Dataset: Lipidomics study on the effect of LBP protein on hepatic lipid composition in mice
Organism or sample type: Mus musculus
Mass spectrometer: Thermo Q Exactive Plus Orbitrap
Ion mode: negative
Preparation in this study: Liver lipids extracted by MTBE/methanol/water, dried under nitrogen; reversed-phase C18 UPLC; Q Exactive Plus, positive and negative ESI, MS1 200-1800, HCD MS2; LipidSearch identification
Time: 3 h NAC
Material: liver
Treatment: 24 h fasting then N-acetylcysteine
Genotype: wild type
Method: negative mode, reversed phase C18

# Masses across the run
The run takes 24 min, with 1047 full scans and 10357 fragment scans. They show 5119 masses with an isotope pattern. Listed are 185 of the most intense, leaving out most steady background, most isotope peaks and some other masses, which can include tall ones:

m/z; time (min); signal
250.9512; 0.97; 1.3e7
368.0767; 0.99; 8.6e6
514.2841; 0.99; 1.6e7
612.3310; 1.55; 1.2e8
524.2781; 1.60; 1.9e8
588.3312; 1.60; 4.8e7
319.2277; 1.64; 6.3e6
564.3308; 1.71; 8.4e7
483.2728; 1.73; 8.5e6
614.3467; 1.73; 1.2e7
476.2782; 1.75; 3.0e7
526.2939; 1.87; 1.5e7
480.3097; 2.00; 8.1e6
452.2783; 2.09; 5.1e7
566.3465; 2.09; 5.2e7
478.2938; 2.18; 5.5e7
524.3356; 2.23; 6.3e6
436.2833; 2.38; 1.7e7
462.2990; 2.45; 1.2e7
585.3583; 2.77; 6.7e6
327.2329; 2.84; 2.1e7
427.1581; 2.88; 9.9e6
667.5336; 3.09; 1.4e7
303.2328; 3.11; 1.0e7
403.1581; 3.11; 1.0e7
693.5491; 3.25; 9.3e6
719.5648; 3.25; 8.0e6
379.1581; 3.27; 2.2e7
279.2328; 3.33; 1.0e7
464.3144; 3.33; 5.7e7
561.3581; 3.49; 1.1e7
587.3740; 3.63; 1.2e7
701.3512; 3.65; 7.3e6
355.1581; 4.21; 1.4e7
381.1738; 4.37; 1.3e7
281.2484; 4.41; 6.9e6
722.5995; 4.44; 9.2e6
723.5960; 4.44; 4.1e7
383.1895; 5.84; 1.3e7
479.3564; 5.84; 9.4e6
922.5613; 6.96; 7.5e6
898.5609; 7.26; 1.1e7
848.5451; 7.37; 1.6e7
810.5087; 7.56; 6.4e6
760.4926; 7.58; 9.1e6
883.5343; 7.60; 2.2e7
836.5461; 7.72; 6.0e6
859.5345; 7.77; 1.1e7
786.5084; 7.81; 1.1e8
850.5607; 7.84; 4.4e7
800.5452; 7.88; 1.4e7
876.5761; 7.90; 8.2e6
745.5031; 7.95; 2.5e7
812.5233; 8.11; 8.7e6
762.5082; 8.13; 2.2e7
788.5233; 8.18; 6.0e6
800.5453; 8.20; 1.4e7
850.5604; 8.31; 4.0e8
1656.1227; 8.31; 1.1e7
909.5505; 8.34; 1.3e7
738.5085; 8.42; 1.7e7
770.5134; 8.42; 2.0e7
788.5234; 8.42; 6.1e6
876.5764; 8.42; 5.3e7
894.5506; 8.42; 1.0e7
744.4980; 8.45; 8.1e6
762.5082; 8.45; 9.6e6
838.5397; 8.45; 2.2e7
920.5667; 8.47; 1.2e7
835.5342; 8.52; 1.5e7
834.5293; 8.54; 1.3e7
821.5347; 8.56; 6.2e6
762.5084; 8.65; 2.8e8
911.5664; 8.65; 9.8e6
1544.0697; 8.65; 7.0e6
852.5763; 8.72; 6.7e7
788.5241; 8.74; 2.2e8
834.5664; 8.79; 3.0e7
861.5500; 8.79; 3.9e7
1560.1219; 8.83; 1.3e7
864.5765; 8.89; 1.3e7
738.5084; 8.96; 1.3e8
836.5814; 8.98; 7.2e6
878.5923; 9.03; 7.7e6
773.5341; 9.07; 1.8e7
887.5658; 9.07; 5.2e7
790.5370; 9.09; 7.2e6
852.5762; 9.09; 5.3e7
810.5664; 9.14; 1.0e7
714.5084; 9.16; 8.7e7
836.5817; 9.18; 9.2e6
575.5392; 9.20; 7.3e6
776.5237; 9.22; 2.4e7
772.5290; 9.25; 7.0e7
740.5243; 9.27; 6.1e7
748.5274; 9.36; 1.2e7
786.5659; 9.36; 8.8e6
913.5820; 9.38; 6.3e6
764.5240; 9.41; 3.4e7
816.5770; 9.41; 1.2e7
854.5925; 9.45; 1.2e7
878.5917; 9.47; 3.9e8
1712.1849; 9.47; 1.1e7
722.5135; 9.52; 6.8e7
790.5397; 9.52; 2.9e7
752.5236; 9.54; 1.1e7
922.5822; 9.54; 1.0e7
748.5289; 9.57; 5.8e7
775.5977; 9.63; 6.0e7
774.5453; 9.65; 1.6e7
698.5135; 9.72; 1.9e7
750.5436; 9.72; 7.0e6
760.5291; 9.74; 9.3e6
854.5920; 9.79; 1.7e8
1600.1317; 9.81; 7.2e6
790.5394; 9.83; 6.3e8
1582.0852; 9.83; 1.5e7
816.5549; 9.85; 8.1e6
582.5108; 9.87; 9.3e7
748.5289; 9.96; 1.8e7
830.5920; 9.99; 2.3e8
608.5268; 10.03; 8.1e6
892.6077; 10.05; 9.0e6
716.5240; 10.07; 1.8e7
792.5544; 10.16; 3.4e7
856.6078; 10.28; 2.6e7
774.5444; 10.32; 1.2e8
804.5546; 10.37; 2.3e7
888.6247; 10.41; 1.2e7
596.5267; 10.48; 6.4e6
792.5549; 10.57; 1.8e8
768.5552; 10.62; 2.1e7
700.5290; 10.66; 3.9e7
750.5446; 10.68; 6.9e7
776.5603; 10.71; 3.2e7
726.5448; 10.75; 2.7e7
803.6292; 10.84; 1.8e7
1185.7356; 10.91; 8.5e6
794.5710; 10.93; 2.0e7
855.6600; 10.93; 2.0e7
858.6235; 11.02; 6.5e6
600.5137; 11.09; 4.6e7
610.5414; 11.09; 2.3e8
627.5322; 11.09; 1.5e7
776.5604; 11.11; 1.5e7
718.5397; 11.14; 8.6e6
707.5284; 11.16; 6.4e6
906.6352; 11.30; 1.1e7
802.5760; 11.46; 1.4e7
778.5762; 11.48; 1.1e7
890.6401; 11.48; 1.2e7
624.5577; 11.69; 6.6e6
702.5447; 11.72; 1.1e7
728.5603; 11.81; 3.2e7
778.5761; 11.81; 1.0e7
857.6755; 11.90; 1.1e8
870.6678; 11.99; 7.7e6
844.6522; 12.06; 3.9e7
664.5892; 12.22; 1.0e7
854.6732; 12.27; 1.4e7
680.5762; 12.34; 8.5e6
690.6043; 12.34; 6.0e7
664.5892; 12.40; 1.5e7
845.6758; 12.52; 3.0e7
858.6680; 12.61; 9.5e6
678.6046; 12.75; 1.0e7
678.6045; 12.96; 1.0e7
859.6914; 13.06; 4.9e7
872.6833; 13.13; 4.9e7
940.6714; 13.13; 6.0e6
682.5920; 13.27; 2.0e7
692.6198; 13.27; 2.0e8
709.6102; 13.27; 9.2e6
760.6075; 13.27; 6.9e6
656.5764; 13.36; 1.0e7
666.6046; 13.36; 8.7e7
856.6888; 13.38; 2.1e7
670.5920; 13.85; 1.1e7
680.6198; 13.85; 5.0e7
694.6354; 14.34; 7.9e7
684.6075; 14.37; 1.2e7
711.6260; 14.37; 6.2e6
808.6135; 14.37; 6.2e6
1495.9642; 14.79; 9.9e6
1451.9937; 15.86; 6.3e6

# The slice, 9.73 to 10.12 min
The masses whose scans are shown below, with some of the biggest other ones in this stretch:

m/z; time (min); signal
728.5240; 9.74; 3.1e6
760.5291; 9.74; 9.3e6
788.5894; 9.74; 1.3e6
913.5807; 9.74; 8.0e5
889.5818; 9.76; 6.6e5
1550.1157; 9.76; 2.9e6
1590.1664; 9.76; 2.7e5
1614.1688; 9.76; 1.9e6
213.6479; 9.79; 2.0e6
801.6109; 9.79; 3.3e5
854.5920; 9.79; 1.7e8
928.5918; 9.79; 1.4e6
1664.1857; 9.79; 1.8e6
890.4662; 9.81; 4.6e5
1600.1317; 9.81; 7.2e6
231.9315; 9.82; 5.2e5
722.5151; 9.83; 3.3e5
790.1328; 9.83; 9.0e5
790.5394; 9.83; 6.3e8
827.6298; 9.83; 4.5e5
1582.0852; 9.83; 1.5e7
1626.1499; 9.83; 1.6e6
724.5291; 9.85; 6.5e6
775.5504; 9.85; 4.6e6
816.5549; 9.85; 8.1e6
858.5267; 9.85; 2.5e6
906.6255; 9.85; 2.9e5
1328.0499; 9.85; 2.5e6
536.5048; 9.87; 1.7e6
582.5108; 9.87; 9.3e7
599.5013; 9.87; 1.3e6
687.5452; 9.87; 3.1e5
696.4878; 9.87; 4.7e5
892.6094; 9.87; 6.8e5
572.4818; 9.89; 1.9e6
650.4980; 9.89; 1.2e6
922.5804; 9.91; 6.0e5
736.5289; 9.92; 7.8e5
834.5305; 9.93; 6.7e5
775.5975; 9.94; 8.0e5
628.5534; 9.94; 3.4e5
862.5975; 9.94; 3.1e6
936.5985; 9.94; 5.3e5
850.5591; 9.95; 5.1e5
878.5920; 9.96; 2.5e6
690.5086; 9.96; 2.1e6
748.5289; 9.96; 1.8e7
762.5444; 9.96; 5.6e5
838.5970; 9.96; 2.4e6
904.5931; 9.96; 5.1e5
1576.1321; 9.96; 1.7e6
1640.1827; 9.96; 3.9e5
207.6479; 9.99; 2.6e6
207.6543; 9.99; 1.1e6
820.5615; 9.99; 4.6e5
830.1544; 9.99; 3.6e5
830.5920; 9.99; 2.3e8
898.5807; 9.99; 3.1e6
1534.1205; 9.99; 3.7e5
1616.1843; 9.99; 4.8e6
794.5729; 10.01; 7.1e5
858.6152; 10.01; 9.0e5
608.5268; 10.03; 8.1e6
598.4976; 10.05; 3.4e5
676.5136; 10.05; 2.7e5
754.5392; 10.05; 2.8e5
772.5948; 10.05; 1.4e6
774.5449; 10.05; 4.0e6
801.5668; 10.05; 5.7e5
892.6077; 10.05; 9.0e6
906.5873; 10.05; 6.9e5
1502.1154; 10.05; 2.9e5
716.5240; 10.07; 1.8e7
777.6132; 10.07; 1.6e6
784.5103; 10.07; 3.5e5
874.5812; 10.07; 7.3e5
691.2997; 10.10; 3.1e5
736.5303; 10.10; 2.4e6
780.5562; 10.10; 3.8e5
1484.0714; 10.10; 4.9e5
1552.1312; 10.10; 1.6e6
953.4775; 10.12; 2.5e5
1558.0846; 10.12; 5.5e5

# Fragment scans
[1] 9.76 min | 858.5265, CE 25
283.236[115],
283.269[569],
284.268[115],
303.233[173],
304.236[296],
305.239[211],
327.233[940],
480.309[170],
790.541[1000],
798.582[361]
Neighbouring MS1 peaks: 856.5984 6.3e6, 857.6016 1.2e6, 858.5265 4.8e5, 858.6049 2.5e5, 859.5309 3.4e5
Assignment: Probably PE 40:6, C45H78NO8P, as [M-H+HCOONa]-. This ion alone may not settle the call.
Annotated peaks:
  790.541 = C45H77NO8P-
  327.233 = C22H31O2-
  303.233 = C20H31O2-

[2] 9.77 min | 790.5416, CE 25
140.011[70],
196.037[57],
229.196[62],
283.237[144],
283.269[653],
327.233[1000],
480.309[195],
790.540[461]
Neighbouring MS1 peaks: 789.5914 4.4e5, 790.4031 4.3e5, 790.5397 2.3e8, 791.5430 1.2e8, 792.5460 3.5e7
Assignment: Comes out with scan 1, and together they fit one molecule, C45H78NO8P, as [M-H+HCOONa]- there and [M-H]- here. So this ion is probably C45H77NO8P-.
Annotated peaks:
  790.540 = precursor
  480.309 = C23H47NO7P-
  327.233 = C22H31O2-
  229.196 = C17H25-
  196.037 = C5H11NO5P-
  140.011 = C2H7NO4P-

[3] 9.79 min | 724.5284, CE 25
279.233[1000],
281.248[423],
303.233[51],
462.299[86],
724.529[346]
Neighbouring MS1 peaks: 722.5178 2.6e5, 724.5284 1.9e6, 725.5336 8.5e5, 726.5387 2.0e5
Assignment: Ion C41H75NO7P-, likely [M-H]- of C41H76NO7P; structure open.
Annotated peaks:
  724.529 = precursor
  462.299 = C23H45NO6P-
  303.233 = C20H31O2-
  281.248 = C18H33O2-
  279.233 = C18H31O2-

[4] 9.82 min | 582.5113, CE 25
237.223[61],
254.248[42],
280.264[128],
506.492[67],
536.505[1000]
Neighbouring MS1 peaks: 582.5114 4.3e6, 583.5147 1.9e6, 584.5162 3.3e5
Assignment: Ion formula C35H68NO5-; adduct and structure open. Likely class: Sphingolipids.
Annotated peaks:
  536.505 = C34H66NO3-
  506.492 = C33H64NO2-
  280.264 = C18H34NO-
  254.248 = C16H32NO-
  237.223 = C16H29O-

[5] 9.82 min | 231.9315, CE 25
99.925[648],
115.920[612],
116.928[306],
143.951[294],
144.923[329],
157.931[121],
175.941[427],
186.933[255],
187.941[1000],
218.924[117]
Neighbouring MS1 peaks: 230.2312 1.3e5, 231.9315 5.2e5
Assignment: Likely inorganic or metal-containing ion.

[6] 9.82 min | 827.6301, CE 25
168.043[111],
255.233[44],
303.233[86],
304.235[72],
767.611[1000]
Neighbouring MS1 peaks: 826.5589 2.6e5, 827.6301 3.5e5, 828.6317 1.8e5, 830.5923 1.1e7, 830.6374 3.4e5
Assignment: Level 3: SM 40:3;O2 | C45H87N2O6P | [M+HCOO]-.
Annotated peaks:
  303.233 = C20H31O2-
  255.233 = C16H31O2-
  168.043 = C4H11NO4P-

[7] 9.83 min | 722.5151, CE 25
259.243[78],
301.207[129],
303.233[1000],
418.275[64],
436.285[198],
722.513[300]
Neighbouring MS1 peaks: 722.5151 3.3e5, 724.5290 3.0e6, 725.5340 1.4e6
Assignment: Ion C41H73NO7P-, likely [M-H]- of C41H74NO7P; structure open.
Annotated peaks:
  722.513 = precursor
  303.233 = C20H31O2-
  259.243 = C19H31-

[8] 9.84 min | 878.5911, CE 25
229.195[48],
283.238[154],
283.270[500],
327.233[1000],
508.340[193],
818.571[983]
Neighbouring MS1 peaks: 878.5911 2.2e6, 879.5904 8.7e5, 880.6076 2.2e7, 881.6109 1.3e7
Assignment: Ion C49H85NO10P-, likely [M+HCOO]- of C48H84NO8P; structure open.
Annotated peaks:
  818.571 = C47H81NO8P-
  508.340 = C25H51NO7P-
  327.233 = C22H31O2-
  229.195 = C17H25-

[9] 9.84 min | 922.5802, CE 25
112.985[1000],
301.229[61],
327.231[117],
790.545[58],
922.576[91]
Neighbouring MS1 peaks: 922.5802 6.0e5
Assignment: Ion formula probably C48H86NNaO12P-. This ion alone may not settle the call.
Annotated peaks:
  922.576 = precursor
  112.985 = C2H2NaO4-

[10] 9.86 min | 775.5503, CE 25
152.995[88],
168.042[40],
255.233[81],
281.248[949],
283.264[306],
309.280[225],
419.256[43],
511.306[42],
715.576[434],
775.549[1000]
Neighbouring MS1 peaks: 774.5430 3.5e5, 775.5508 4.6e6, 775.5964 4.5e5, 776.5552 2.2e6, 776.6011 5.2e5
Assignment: [M-H]- of PG 18:0_18:1, C42H81O10P (rule-based lipid annotation).
Annotated peaks:
  775.549 = precursor
  419.256 = C21H40O6P-
  309.280 = C20H37O2-
  283.264 = C18H35O2-
  281.248 = C18H33O2-
  255.233 = C16H31O2-
  152.995 = C3H6O5P-

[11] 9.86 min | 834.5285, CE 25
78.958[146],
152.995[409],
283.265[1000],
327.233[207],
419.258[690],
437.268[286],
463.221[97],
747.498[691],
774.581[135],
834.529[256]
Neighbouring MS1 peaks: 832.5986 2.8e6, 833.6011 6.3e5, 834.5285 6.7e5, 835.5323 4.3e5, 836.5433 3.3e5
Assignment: Fragments are those of a phosphatidylserine. Mass fits PS 18:0_22:6, C46H78NO10P, as [M-H]-.
Annotated peaks:
  834.529 = precursor
  747.498 = C43H72O8P-
  437.268 = C21H42O7P-
  327.233 = C22H31O2-
  283.265 = C18H35O2-
  152.995 = C3H6O5P-
  78.958 = O3P-

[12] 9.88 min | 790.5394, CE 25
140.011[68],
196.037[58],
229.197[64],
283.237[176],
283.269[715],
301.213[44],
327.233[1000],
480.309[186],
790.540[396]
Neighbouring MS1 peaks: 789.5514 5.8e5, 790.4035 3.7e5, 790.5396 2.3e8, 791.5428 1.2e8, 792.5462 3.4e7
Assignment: Elutes with scan 1, and together they fit one molecule, C45H78NO8P, as [M-H+HCOONa]- there and [M-H]- here. The ion is then C45H77NO8P-.
Annotated peaks:
  790.540 = precursor
  480.309 = C23H47NO7P-
  327.233 = C22H31O2-
  229.197 = C17H25-
  196.037 = C5H11NO5P-
  140.011 = C2H7NO4P-

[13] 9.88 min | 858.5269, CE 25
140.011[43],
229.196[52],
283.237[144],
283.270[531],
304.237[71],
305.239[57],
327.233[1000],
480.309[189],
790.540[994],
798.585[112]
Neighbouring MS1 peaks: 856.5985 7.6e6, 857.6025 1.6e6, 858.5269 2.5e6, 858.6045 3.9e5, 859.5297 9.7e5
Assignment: [M-H+HCOONa]- of PE 40:6, C45H78NO8P. This ion alone may not settle the call.
Annotated peaks:
  790.540 = C45H77NO8P-
  327.233 = C22H31O2-
  229.196 = C17H25-

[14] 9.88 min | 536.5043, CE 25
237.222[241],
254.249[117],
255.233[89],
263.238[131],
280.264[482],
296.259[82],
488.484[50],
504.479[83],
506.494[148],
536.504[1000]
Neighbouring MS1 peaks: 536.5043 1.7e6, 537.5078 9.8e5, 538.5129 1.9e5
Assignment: Elutes with scan 4, and the two masses fit one molecule, C34H67NO3, as [M+HCOO]- there and [M-H]- here. C34H67NO3, seen as [M-H]-: Cer 34:1;O2.
Annotated peaks:
  536.504 = precursor
  506.494 = C33H64NO2-
  504.479 = C33H62NO2-
  488.484 = C33H62NO-
  296.259 = C18H34NO2-
  280.264 = C18H34NO-
  263.238 = C18H31O-
  255.233 = C16H31O2-
  254.249 = C16H32NO-
  237.222 = C16H29O-

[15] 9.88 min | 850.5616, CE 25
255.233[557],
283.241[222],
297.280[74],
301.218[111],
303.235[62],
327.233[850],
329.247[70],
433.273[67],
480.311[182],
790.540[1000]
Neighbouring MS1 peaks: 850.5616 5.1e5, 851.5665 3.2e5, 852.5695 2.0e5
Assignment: phosphatidylcholine; PC 16:0_22:6; C46H80NO8P; [M+HCOO]-.
Annotated peaks:
  790.540 = C45H77NO8P-
  480.311 = C30H42NO4-
  433.273 = C22H42O6P-
  327.233 = C22H31O2-
  301.218 = C20H29O2-
  297.280 = C19H37O2-
  255.233 = C16H31O2-

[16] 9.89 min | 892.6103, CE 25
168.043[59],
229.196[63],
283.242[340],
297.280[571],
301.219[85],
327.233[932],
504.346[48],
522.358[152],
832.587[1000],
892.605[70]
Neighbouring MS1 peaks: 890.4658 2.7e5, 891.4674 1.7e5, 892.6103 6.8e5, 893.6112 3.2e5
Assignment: Fragments are those of a phosphatidylcholine. Mass fits PC 19:0_22:6, C49H86NO8P, as [M+HCOO]-.
Annotated peaks:
  892.605 = precursor
  832.587 = C48H83NO8P-
  522.358 = C33H48NO4-
  504.346 = C26H51NO6P-
  327.233 = C22H31O2-
  297.280 = C19H37O2-
  283.242 = C21H31-
  229.196 = C17H25-
  168.043 = C4H11NO4P-

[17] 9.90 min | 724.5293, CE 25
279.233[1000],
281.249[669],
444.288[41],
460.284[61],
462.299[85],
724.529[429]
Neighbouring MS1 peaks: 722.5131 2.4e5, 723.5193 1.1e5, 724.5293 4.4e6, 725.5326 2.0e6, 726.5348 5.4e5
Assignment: Ion C41H75NO7P-, likely [M-H]- of C41H76NO7P; structure open.
Annotated peaks:
  724.529 = precursor
  462.299 = C23H45NO6P-
  460.284 = C23H43NO6P-
  444.288 = C23H43NO5P-
  281.249 = C18H33O2-
  279.233 = C18H31O2-

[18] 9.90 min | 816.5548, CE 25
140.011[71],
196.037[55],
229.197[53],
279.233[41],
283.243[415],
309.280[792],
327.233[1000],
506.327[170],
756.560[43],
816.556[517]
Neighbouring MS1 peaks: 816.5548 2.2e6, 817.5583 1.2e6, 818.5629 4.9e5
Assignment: [M-H]- of PE 20:1_22:6, C47H80NO8P (rule-based lipid annotation).
Annotated peaks:
  816.556 = precursor
  506.327 = C32H44NO4-
  327.233 = C22H31O2-
  309.280 = C20H37O2-
  283.243 = C21H31-
  279.233 = C18H31O2-
  229.197 = C17H25-
  196.037 = C5H11NO5P-
  140.011 = C2H7NO4P-

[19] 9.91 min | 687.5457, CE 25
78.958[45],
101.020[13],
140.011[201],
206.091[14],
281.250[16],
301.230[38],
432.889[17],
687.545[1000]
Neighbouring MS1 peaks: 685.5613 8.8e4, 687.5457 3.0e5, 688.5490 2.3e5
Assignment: Probably PE-Cer 36:1;O2, C38H77N2O6P, as [M-H]-.
Annotated peaks:
  687.545 = precursor
  140.011 = C2H7NO4P-

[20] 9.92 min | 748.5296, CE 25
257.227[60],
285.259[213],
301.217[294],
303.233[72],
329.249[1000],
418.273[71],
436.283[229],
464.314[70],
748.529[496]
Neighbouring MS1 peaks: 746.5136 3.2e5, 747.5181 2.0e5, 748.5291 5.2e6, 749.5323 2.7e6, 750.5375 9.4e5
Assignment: Ion C43H75NO7P-, likely [M-H]- of C43H76NO7P; structure open. Likely class: Glycerophospholipids.
Annotated peaks:
  748.529 = precursor
  464.314 = C23H47NO6P-
  436.283 = C21H43NO6P-
  418.273 = C21H41NO5P-
  329.249 = C22H33O2-
  303.233 = C20H31O2-
  301.217 = C20H29O2-
  285.259 = C21H33-
  257.227 = C19H29-

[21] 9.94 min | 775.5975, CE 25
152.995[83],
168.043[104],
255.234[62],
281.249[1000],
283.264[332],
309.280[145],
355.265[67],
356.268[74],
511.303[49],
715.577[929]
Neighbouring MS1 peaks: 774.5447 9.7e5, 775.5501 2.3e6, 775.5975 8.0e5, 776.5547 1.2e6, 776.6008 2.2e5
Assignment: Probably SM 36:1;O2, C41H83N2O6P, as [M+HCOO]-. The spectrum may be mixed.
Annotated peaks:
  715.577 = C40H80N2O6P-
  355.265 = C24H35O2-
  309.280 = C20H37O2-
  283.264 = C18H35O2-
  281.249 = C18H33O2-
  255.234 = C16H31O2-
  168.043 = C4H11NO4P-
  152.995 = C3H6O5P-

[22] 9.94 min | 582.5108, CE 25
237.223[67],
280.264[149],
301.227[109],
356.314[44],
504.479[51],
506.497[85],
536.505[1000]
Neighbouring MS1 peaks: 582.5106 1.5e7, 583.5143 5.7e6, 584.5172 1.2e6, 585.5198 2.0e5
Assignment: Comes out with scan 14, and together they fit one molecule, C34H67NO3, as [M-H]- there and [M+HCOO]- here. That would make the ion C35H68NO5-.
Annotated peaks:
  536.505 = C34H66NO3-
  504.479 = C33H62NO2-
  280.264 = C18H34NO-

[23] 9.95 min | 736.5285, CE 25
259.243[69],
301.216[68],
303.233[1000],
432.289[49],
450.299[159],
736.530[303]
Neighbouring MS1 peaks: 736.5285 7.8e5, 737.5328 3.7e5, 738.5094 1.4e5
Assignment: Ion formula probably C42H75NO7P-.
Annotated peaks:
  736.530 = precursor
  450.299 = C22H45NO6P-
  432.289 = C22H43NO5P-
  303.233 = C20H31O2-
  259.243 = C19H31-

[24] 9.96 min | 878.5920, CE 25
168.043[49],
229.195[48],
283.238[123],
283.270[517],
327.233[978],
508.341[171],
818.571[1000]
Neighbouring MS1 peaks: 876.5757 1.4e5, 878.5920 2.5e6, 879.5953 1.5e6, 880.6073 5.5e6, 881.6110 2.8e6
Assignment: Ion C49H85NO10P-, likely [M+HCOO]- of C48H84NO8P; structure open.
Annotated peaks:
  818.571 = C47H81NO8P-
  327.233 = C22H31O2-
  229.195 = C17H25-
  168.043 = C4H11NO4P-

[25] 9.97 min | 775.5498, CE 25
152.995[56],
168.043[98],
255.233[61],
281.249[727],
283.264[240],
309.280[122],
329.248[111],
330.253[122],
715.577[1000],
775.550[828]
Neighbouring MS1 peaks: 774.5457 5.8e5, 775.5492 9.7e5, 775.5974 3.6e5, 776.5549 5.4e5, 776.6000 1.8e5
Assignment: The fragments point to phosphatidylglycerol (or its isomer BMP): PG 18:0_18:1, C42H81O10P, [M-H]-. Double-bond positions are not determined.
Annotated peaks:
  775.550 = precursor
  329.248 = C22H33O2-
  309.280 = C20H37O2-
  283.264 = C18H35O2-
  281.249 = C18H33O2-
  255.233 = C16H31O2-
  152.995 = C3H6O5P-

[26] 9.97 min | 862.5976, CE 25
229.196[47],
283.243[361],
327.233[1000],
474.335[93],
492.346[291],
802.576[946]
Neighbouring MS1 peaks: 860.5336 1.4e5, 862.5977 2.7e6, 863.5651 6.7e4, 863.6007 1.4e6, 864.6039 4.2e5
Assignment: Ion C49H85NO9P-, likely [M+HCOO]- of C48H84NO7P; structure open.
Annotated peaks:
  802.576 = C47H81NO7P-
  492.346 = C25H51NO6P-
  474.335 = C25H49NO5P-
  327.233 = C22H31O2-
  283.243 = C21H31-
  229.196 = C17H25-

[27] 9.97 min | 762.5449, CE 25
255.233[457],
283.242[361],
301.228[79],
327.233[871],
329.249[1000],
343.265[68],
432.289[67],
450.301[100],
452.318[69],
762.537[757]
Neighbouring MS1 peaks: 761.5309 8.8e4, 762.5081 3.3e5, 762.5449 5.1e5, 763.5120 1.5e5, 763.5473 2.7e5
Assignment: Formula: undetermined. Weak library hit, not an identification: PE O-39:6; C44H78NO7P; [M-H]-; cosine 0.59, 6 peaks. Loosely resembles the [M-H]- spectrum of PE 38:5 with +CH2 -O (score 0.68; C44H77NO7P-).

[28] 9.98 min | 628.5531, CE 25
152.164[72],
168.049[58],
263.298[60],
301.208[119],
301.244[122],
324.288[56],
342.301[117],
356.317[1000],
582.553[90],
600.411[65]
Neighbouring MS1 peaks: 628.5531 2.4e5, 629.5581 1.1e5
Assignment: Ion formula probably C37H74NO6-.
Annotated peaks:
  356.317 = C21H42NO3-
  342.301 = C20H40NO3-

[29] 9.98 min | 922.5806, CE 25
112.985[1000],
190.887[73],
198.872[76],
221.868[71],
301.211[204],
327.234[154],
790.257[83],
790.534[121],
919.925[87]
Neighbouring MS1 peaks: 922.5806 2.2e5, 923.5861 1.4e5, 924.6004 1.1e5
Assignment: Ion formula probably C48H86NNaO12P-. This ion alone may not settle the call.
Annotated peaks:
  790.534 = C43H78NNaO8P-
  327.234 = C22H31O2-
  112.985 = C2H2NaO4-

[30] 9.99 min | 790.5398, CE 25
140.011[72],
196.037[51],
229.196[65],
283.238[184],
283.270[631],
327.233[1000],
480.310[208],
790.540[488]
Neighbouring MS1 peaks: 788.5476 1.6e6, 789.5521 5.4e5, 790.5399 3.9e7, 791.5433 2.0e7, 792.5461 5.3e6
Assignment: This mass peaks at the same time as that of scan 1, and the two masses fit one molecule, C45H78NO8P, as [M-H+HCOONa]- there and [M-H]- here. The ion is then C45H77NO8P-.
Annotated peaks:
  790.540 = precursor
  327.233 = C22H31O2-
  229.196 = C17H25-

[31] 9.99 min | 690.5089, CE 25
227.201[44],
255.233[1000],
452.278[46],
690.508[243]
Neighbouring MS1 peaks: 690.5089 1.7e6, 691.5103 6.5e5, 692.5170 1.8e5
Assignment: phosphatidylethanolamine; PE 16:0_16:0; C37H74NO8P; [M-H]-. The spectrum gives chain length, not branching or attachment site.
Annotated peaks:
  690.508 = precursor
  452.278 = C21H43NO7P-
  255.233 = C16H31O2-
  227.201 = C14H27O2-

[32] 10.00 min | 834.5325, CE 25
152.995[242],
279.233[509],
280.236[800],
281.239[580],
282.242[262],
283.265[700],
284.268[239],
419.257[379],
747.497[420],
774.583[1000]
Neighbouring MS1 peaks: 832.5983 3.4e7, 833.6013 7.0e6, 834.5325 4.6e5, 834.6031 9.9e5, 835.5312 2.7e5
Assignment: Ion formula C46H77NO10P-; adduct and structure open. A better scan would help confirm this. The spectrum may be mixed.

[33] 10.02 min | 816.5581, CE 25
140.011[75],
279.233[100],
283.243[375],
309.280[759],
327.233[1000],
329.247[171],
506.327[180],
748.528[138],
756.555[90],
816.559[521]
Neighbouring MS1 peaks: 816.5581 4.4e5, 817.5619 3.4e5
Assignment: Fragments are those of a phosphatidylethanolamine. Mass fits PE 20:1_22:6, C47H80NO8P, as [M-H]-.
Annotated peaks:
  816.559 = precursor
  748.528 = C43H75NO7P-
  506.327 = C32H44NO4-
  327.233 = C22H31O2-
  309.280 = C20H37O2-
  283.243 = C21H31-
  279.233 = C18H31O2-
  140.011 = C2H7NO4P-

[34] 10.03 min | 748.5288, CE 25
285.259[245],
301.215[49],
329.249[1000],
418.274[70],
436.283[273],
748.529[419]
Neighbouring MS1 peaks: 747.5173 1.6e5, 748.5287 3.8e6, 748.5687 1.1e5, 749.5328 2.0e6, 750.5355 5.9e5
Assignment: Ion C43H75NO7P-, likely [M-H]- of C43H76NO7P; structure open.
Annotated peaks:
  748.529 = precursor
  436.283 = C21H43NO6P-
  329.249 = C22H33O2-
  285.259 = C21H33-

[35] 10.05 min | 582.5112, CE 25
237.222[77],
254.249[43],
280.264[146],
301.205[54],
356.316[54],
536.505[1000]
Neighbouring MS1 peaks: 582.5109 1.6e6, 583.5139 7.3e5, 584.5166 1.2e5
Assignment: Comes out with scan 14, and together they fit one molecule, C34H67NO3, as [M-H]- there and [M+HCOO]- here. The ion is then C35H68NO5-.
Annotated peaks:
  536.505 = C34H66NO3-
  356.316 = C21H42NO3-
  280.264 = C18H34NO-
  254.249 = C16H32NO-
  237.222 = C16H29O-

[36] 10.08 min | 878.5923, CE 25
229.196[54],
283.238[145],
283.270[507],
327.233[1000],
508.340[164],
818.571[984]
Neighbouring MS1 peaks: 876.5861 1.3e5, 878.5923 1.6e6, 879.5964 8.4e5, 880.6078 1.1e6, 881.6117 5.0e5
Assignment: Ion C49H85NO10P-, likely [M+HCOO]- of C48H84NO8P; structure open.
Annotated peaks:
  818.571 = C47H81NO8P-
  508.340 = C25H51NO7P-
  327.233 = C22H31O2-
  229.196 = C17H25-

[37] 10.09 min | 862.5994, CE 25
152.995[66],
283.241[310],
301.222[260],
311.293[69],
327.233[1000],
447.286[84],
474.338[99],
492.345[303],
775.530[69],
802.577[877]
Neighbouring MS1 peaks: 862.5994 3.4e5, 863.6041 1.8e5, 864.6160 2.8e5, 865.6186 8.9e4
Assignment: Ion C49H85NO9P-, likely [M+HCOO]- of C48H84NO7P; structure open.
Annotated peaks:
  802.577 = C47H81NO7P-
  492.345 = C25H51NO6P-
  474.338 = C32H44NO2-
  327.233 = C22H31O2-
  152.995 = C3H6O5P-

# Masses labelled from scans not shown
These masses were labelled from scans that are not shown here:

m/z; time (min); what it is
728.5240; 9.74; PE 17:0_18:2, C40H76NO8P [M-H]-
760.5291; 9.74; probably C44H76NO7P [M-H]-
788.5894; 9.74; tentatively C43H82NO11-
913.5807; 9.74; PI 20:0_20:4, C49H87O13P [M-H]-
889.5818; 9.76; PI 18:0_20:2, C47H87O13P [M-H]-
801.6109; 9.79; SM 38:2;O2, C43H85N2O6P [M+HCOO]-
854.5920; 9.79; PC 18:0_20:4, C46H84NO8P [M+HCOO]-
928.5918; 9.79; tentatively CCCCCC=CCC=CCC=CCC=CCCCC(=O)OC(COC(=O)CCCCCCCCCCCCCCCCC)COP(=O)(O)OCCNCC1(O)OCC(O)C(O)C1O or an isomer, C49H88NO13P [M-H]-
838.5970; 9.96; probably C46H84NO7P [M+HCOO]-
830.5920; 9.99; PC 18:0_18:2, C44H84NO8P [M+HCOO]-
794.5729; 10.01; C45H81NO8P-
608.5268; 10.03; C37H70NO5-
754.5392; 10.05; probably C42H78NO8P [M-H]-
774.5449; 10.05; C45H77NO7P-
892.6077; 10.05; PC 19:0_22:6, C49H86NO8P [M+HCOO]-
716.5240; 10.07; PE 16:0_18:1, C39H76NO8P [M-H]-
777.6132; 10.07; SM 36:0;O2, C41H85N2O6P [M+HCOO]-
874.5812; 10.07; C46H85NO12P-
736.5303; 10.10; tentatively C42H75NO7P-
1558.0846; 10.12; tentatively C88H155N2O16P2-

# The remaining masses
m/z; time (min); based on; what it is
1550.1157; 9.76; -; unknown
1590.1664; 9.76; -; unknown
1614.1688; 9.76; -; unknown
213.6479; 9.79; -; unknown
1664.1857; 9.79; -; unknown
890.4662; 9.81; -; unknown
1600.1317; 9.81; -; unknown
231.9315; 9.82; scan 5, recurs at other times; probably an inorganic or metal-containing ion (perhaps background, or a peak's tail)
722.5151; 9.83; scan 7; probably C41H74NO7P [M-H]-
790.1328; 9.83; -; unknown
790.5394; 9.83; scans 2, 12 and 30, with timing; probably [M-H]- of the molecule that gives 858.5267 (likely PE 40:6)
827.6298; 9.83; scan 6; SM 40:3;O2, C45H87N2O6P [M+HCOO]-
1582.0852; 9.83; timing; probably [2M-H]- of the molecule that gives 858.5267 (likely PE 40:6)
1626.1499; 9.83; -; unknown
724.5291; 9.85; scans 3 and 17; probably C41H76NO7P [M-H]-
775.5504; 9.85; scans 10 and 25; PG 18:0_18:1 or its isomer BMP, C42H81O10P [M-H]-
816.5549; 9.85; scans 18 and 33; PE 20:1_22:6, C47H80NO8P [M-H]-
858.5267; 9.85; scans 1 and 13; likely PE 40:6, C45H78NO8P [M-H+HCOONa]-
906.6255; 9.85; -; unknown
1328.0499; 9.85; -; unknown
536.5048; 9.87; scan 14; putatively Cer 34:1;O2, C34H67NO3 [M-H]-
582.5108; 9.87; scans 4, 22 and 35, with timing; probably [M+HCOO]- of the molecule that gives 536.5048 (putatively Cer 34:1;O2)
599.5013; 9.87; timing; probably [M+NO3]- of the molecule that gives 536.5048 (putatively Cer 34:1;O2)
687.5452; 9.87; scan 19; likely PE-Cer 36:1;O2, C38H77N2O6P [M-H]-
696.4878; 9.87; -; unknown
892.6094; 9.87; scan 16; PC 19:0_22:6, C49H86NO8P [M+HCOO]-
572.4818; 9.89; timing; probably [M+Cl]- of the molecule that gives 536.5048 (putatively Cer 34:1;O2)
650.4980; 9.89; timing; probably [M+CF3COO]- of the molecule that gives 536.5048 (putatively Cer 34:1;O2)
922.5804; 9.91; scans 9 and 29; tentatively C48H86NNaO12P-
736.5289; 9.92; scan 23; tentatively C42H75NO7P-
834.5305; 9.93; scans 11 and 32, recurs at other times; PS 18:0_22:6, C46H78NO10P [M-H]- (perhaps background, or a peak's tail)
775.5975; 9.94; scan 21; likely SM 36:1;O2, C41H83N2O6P [M+HCOO]- (the spectrum may be mixed)
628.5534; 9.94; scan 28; tentatively C37H74NO6-
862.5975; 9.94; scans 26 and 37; probably C48H84NO7P [M+HCOO]-
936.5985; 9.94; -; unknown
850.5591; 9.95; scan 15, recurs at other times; PC 16:0_22:6, C46H80NO8P [M+HCOO]- (perhaps background, or a peak's tail)
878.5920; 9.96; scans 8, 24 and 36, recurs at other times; probably C48H84NO8P [M+HCOO]- (perhaps background, or a peak's tail)
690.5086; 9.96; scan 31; PE 16:0_16:0, C37H74NO8P [M-H]-
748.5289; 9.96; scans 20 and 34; probably C43H76NO7P [M-H]-
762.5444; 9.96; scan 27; unknown
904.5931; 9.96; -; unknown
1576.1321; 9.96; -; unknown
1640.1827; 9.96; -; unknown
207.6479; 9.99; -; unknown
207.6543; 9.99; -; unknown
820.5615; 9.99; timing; probably [M+Cl]- of the molecule that gives 830.5920 (PC 18:0_18:2)
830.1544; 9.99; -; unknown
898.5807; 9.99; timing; probably [M+HCOO+HCOONa]- of the molecule that gives 830.5920 (PC 18:0_18:2)
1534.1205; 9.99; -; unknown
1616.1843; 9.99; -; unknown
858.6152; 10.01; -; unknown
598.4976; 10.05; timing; probably [M+Cl]- of the molecule that gives 608.5268 (C36H69NO3)
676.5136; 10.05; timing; probably [M+HCOO+HCOONa]- of the molecule that gives 608.5268 (C36H69NO3)
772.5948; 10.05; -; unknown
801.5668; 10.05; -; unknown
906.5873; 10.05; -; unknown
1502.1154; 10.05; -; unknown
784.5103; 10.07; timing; probably [M-H+HCOONa]- of the molecule that gives 716.5240 (PE 16:0_18:1)
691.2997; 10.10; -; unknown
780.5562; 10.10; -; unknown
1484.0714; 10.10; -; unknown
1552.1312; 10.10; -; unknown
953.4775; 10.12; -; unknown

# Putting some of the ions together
- At 9.85 min, 3 masses probably come from one molecule, likely PE 40:6 (C45H78NO8P): 858.5267 [M-H+HCOONa]-, 790.5394 [M-H]- and 1582.0852 [2M-H]-.
- At 9.87 min, 5 masses probably come from one molecule, putatively Cer 34:1;O2 (C34H67NO3): 536.5048 [M-H]-, 582.5108 [M+HCOO]-, 572.4818 [M+Cl]-, 599.5013 [M+NO3]- and 650.4980 [M+CF3COO]-.
- At 9.99 min, 3 masses probably come from one molecule, PC 18:0_18:2 (C44H84NO8P): 830.5920 [M+HCOO]-, 820.5615 [M+Cl]- and 898.5807 [M+HCOO+HCOONa]-.
- At 10.03 min, 3 masses probably come from one molecule, C36H69NO3: 608.5268 [M+HCOO]-, 598.4976 [M+Cl]- and 676.5136 [M+HCOO+HCOONa]-.
- At 10.07 min, 2 masses probably come from one molecule, PE 16:0_18:1 (C39H76NO8P): 716.5240 [M-H]- and 784.5103 [M-H+HCOONa]-.